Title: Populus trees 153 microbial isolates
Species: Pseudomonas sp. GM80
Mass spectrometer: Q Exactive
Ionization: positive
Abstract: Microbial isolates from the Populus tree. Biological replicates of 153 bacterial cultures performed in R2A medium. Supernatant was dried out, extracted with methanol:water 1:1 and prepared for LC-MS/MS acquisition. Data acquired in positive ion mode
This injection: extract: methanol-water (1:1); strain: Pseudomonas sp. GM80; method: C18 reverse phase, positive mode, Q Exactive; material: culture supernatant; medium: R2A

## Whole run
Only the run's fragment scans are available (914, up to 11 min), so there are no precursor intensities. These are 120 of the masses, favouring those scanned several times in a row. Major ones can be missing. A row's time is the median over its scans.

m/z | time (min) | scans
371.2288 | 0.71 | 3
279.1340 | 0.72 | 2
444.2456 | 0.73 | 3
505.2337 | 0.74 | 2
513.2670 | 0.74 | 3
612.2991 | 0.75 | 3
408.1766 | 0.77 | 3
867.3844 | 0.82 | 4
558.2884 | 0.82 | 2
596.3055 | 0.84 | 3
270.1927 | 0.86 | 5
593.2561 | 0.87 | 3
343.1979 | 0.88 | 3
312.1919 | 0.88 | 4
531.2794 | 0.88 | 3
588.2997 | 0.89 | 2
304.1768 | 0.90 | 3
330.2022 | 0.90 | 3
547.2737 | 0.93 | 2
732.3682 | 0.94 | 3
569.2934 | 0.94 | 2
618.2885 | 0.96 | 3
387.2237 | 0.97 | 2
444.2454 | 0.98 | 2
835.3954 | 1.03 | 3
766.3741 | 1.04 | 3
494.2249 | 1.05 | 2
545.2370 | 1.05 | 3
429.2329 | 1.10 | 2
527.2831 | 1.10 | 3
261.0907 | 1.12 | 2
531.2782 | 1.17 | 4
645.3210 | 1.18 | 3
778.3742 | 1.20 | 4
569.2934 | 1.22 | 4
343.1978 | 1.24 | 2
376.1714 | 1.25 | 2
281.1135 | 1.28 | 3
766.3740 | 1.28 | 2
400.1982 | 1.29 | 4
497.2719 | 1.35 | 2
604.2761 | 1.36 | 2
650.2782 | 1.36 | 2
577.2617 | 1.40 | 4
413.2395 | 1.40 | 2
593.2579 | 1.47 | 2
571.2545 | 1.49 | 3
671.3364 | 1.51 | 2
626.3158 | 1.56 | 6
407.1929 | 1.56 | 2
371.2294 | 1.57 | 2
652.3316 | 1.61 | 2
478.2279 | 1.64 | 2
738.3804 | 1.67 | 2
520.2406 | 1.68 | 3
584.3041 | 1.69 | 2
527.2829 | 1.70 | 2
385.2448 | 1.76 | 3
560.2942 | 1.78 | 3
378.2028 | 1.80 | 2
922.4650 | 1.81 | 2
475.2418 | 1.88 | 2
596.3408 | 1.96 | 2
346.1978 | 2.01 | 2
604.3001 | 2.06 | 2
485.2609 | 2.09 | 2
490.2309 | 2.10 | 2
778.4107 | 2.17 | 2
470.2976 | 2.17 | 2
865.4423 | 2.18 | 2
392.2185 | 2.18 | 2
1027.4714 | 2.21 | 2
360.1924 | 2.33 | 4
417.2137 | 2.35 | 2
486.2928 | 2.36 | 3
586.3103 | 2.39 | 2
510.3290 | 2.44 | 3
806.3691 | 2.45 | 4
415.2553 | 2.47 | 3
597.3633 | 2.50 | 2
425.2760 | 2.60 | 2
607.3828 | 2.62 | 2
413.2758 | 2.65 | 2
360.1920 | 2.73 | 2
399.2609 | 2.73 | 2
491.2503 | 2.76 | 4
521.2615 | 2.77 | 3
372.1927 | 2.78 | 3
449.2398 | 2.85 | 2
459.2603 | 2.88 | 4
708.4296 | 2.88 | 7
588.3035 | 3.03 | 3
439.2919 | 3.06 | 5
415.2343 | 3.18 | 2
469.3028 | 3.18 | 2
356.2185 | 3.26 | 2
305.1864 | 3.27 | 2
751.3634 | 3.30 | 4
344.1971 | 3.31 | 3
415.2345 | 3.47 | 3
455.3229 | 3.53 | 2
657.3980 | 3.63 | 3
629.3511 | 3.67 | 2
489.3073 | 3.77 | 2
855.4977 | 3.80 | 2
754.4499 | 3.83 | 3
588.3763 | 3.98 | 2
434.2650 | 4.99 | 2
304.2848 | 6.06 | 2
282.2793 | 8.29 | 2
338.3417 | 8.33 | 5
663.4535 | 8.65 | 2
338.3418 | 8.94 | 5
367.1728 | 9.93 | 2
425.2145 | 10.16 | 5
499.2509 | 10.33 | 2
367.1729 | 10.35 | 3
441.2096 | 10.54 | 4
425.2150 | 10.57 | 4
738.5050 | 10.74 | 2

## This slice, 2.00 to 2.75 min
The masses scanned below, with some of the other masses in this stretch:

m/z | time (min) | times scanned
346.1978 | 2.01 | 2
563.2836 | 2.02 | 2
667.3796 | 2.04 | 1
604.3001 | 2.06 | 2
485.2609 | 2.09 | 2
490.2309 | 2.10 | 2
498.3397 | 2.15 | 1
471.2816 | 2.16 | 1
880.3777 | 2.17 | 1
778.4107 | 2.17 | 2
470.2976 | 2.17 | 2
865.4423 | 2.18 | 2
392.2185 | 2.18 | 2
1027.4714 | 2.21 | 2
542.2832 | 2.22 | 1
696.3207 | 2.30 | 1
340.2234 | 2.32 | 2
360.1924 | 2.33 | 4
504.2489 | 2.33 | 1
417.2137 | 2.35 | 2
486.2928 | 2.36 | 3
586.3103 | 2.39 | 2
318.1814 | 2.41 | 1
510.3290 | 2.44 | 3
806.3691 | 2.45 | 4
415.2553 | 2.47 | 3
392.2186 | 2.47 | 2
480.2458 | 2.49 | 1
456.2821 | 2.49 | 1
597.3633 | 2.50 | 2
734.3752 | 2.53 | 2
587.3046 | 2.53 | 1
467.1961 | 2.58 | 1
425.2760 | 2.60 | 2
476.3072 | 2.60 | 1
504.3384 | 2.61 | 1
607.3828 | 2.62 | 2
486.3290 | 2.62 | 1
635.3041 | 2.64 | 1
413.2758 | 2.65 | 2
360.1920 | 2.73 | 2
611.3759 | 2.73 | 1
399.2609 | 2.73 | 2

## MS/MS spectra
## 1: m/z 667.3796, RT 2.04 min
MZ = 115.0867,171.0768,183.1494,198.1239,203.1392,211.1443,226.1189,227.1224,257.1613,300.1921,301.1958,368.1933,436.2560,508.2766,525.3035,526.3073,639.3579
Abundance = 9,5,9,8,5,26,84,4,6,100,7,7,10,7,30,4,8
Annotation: Fragments with one fitting formula: 171.0768 C7H11N2O3+, 115.0867 C5H11N2O+.

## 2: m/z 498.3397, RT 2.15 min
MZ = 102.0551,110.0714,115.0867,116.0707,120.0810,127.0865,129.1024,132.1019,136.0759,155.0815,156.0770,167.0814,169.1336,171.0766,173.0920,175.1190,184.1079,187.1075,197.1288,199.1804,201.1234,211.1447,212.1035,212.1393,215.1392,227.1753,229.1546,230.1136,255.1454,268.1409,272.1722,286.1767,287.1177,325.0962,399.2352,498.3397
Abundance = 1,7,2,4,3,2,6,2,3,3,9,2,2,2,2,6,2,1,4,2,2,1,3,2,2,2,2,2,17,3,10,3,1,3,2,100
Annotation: Fragments with one fitting formula: 156.0770 C6H10N3O2+, 155.0815 C7H11N2O2+, 136.0759 C8H10NO+, 116.0707 C5H10NO2+, 110.0714 C5H8N3+.

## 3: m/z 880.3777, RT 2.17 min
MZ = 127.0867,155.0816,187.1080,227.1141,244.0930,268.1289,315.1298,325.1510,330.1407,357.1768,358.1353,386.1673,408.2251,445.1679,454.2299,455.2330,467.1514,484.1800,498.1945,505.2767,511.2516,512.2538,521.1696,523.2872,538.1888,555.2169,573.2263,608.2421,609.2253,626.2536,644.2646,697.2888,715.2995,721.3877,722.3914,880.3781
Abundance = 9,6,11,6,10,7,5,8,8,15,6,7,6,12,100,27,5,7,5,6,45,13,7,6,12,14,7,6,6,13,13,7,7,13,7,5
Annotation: Fragments with one fitting formula: 155.0816 C7H11N2O2+, 127.0867 C6H11N2O+.

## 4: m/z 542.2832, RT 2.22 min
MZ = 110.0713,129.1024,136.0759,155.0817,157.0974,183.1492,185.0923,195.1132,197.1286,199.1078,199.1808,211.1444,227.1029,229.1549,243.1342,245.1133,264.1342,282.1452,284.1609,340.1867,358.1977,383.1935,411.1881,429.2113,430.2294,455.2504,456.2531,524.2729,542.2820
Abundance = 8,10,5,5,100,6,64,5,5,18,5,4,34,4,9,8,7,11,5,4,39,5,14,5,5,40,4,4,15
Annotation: Ion C24H40N5O9+, likely [M+H]+ of C24H39N5O9; structure open. Confidence 0.97. Likely class: Polypeptides.
Ranked candidates for C24H39N5O9 [M+H]+: 12% CC(C)CC(NC(=O)C(CCC(=O)O)NC(=O)C1CCCN1C(=O)C1CCCN1C(=O)C(N)CO)C(=O)O (in silico) | 8% CCC(C)C(NC(=O)C(CCC(=O)O)NC(=O)C1CCCN1C(=O)C1CCCN1C(=O)C(N)CO)C(=O)O (in silico) | 80% not listed

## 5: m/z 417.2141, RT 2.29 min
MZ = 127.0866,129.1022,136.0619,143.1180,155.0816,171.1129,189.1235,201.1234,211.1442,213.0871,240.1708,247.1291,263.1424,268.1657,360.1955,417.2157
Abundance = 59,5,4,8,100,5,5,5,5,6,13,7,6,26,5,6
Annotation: Ion C21H29N4O5+, likely [M+H]+ of C21H28N4O5; structure open. This scan alone may not settle the call. Confidence 0.89.
Ranked candidates for C21H28N4O5 [M+H]+: 42% O=C(O)CNC(=O)C1CCCN1C(=O)C(Cc1ccccc1)NC(=O)C1CCCN1 | 58% not listed

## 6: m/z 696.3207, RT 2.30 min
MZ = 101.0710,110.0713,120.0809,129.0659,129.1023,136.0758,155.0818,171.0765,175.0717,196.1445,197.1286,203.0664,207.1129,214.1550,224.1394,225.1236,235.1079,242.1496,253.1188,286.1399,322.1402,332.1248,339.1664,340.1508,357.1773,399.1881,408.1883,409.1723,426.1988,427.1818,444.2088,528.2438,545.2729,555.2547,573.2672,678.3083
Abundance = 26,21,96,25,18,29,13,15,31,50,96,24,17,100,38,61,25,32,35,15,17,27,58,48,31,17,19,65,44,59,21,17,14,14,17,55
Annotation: Assigned ions: 225.1236 C11H17N2O3+, 214.1550 C10H20N3O2+, 197.1286 C10H17N2O2+. Ion C30H46N7O12+, likely [M+H]+ of C30H45N7O12; structure open. Confidence 0.96. Likely class: Polypeptides.

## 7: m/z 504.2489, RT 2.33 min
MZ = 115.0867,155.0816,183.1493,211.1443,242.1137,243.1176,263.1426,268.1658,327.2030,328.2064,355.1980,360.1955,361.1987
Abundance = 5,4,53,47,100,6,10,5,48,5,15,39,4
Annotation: Assigned product ions: 360.1955 C16H30N3O4S+, 355.1980 C16H27N4O5+, 327.2030 C15H27N4O4+, 242.1137 C10H16N3O4+, 211.1443 C11H19N2O2+, 183.1493 C10H19N2O+. Ion C21H38N5O7S+, likely [M+H]+ of C21H37N5O7S; structure open. Confidence 1.00. Likely class: Polypeptides.

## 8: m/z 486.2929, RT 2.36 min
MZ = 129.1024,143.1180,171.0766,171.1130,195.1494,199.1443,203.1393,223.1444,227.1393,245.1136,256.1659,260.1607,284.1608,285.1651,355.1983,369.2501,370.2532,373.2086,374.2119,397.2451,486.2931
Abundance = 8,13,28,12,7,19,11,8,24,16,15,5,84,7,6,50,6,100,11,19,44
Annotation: Peaks explained: 373.2086 C16H29N4O6+, 369.2501 C18H33N4O4+, 284.1608 C13H22N3O4+, 227.1393 C11H19N2O3+, 199.1443 C10H19N2O2+, 171.0766 C7H11N2O3+. Ion C22H40N5O7+, likely [M+H]+ of C22H39N5O7; structure open. Confidence 0.88.

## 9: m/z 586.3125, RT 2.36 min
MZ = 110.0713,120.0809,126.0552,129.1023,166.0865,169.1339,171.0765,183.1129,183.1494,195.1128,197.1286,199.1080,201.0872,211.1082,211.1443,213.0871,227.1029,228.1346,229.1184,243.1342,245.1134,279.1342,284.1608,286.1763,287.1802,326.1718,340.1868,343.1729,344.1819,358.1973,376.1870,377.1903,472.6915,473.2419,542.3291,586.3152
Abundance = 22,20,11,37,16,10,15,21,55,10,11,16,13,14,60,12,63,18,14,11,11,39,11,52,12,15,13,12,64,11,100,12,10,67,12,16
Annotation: Fragments with one fitting formula: 171.0765 C7H11N2O3+, 169.1339 C9H17N2O+, 126.0552 C6H8NO2+, 110.0713 C5H8N3+. Formula candidates: C31H44N3O8+, score 0.40.

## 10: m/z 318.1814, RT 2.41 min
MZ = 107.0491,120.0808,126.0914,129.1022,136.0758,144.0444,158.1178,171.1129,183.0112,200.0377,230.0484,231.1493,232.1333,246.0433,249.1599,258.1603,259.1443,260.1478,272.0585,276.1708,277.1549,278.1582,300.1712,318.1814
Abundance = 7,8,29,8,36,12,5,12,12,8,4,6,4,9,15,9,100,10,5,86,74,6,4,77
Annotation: The ion is C17H24N3O3+. Confidence 1.00.

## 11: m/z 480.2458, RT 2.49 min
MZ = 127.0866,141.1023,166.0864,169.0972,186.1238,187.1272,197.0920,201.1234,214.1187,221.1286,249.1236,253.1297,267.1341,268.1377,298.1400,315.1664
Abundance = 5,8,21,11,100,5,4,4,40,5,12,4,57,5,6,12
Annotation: Assigned ions: 315.1664 C13H23N4O5+, 267.1341 C13H19N2O4+, 249.1236 C13H17N2O3+, 214.1187 C9H16N3O3+, 186.1238 C8H16N3O2+, 166.0864 C9H12NO2+. Ion C22H34N5O7+, likely [M+H]+ of C22H33N5O7; structure open. Confidence 1.00.
Ranked candidates for C22H33N5O7 [M+H]+: 10% CC(C)C(NC(=O)C(N)CC(N)=O)C(=O)NC(C(=O)NC(Cc1ccccc1)C(=O)O)C(C)O (in silico) | 90% not listed

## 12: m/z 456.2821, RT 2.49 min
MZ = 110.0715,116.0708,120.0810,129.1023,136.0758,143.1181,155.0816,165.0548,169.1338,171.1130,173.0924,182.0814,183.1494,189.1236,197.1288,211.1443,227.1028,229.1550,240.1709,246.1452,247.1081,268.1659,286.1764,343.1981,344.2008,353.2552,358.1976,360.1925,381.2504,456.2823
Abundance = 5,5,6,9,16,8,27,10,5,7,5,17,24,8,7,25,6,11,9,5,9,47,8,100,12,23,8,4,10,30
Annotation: Fragment formulas: 343.1981 C15H27N4O5+, 268.1659 C13H22N3O3+, 155.0816 C7H11N2O2+. Ion C21H38N5O6+, likely [M+H]+ of C21H37N5O6; structure open. Confidence 0.97.

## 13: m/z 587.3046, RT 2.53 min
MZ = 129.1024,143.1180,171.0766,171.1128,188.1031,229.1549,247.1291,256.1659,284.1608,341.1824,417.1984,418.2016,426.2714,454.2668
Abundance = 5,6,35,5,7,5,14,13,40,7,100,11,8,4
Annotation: Fragments: 417.1984 C17H29N4O8+, 284.1608 C13H22N3O4+. Ion C25H43N6O10+, likely [M+H]+ of C25H42N6O10; structure open. Confidence 0.99. Likely class: Carboxylic acids and derivatives.

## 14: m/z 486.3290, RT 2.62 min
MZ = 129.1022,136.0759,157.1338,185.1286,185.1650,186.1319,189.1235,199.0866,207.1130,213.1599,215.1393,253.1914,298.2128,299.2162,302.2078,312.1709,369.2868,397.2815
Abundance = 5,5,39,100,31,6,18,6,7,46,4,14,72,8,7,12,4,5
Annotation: Fragments: 298.2128 C15H28N3O3+, 213.1599 C11H21N2O2+, 185.1286 C9H17N2O2+, 157.1338 C8H17N2O+. Ion C23H44N5O6+, likely [M+H]+ of C23H43N5O6; structure open. Confidence 0.99.

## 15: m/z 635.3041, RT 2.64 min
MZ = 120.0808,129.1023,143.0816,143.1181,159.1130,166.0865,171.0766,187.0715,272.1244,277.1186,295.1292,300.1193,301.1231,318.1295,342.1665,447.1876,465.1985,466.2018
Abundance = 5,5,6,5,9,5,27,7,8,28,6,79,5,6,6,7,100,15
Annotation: Ion C29H43N6O10+, likely [M+H]+ of C29H42N6O10; structure open. Confidence 0.98. Likely class: Carboxylic acids and derivatives.

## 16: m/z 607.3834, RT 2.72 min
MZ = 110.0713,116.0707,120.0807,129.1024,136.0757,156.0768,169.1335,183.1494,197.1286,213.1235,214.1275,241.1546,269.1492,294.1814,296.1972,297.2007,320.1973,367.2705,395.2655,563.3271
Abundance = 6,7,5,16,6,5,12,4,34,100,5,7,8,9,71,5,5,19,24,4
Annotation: Peaks explained: 296.1972 C15H26N3O3+, 213.1235 C10H17N2O3+, 197.1286 C10H17N2O2+. [M+H]+ of C30H50N6O7; a weak lead is CC(C)C(NC(=O)C1CCCN1)C(=O)NC(C(=O)NC(C(=O)N1CCCC1C(=O)N1CCCC1C(=O)O)C(C)C)C(C)C or something close to it. Confidence 0.62.

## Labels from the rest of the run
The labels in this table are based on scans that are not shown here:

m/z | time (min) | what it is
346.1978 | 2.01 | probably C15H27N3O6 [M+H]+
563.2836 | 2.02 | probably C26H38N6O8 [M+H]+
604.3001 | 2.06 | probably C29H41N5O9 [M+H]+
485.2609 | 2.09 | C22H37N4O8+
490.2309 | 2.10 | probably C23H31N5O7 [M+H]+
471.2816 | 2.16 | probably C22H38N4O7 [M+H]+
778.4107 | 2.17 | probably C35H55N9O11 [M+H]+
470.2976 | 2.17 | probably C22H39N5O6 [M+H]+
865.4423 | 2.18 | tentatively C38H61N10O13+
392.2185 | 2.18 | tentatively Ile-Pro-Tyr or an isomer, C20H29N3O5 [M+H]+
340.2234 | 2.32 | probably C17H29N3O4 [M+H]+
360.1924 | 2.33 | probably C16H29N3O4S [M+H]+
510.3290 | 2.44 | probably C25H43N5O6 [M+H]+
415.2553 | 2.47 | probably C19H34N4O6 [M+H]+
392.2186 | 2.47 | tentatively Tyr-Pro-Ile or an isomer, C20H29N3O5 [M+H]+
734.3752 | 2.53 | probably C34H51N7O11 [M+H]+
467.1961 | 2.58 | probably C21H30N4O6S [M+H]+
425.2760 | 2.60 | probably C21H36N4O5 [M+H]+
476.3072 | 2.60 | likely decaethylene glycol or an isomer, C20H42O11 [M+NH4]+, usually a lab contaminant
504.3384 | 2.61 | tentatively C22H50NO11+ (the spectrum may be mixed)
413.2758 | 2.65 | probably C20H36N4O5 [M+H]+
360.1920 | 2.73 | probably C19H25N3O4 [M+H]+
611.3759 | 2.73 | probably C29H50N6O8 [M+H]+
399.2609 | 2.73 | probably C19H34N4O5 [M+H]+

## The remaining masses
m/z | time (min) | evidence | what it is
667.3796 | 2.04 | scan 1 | not assigned
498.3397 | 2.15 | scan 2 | not assigned
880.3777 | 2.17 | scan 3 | not assigned
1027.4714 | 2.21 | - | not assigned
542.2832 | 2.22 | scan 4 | probably C24H39N5O9 [M+H]+
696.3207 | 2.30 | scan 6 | probably C30H45N7O12 [M+H]+
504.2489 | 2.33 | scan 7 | probably C21H37N5O7S [M+H]+
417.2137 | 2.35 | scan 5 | probably C21H28N4O5 [M+H]+
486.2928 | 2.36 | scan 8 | probably C22H39N5O7 [M+H]+
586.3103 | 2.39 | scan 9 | not assigned
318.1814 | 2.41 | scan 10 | C17H24N3O3+
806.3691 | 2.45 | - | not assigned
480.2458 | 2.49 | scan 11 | probably C22H33N5O7 [M+H]+
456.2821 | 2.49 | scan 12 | probably C21H37N5O6 [M+H]+
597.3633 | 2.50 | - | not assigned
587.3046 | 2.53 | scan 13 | probably C25H42N6O10 [M+H]+
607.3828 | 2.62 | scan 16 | tentatively CC(C)C(NC(=O)C1CCCN1)C(=O)NC(C(=O)NC(C(=O)N1CCCC1C(=O)N1CCCC1C(=O)O)C(C)C)C(C)C or an isomer, C30H50N6O7 [M+H]+
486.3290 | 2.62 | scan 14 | probably C23H43N5O6 [M+H]+
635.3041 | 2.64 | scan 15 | probably C29H42N6O10 [M+H]+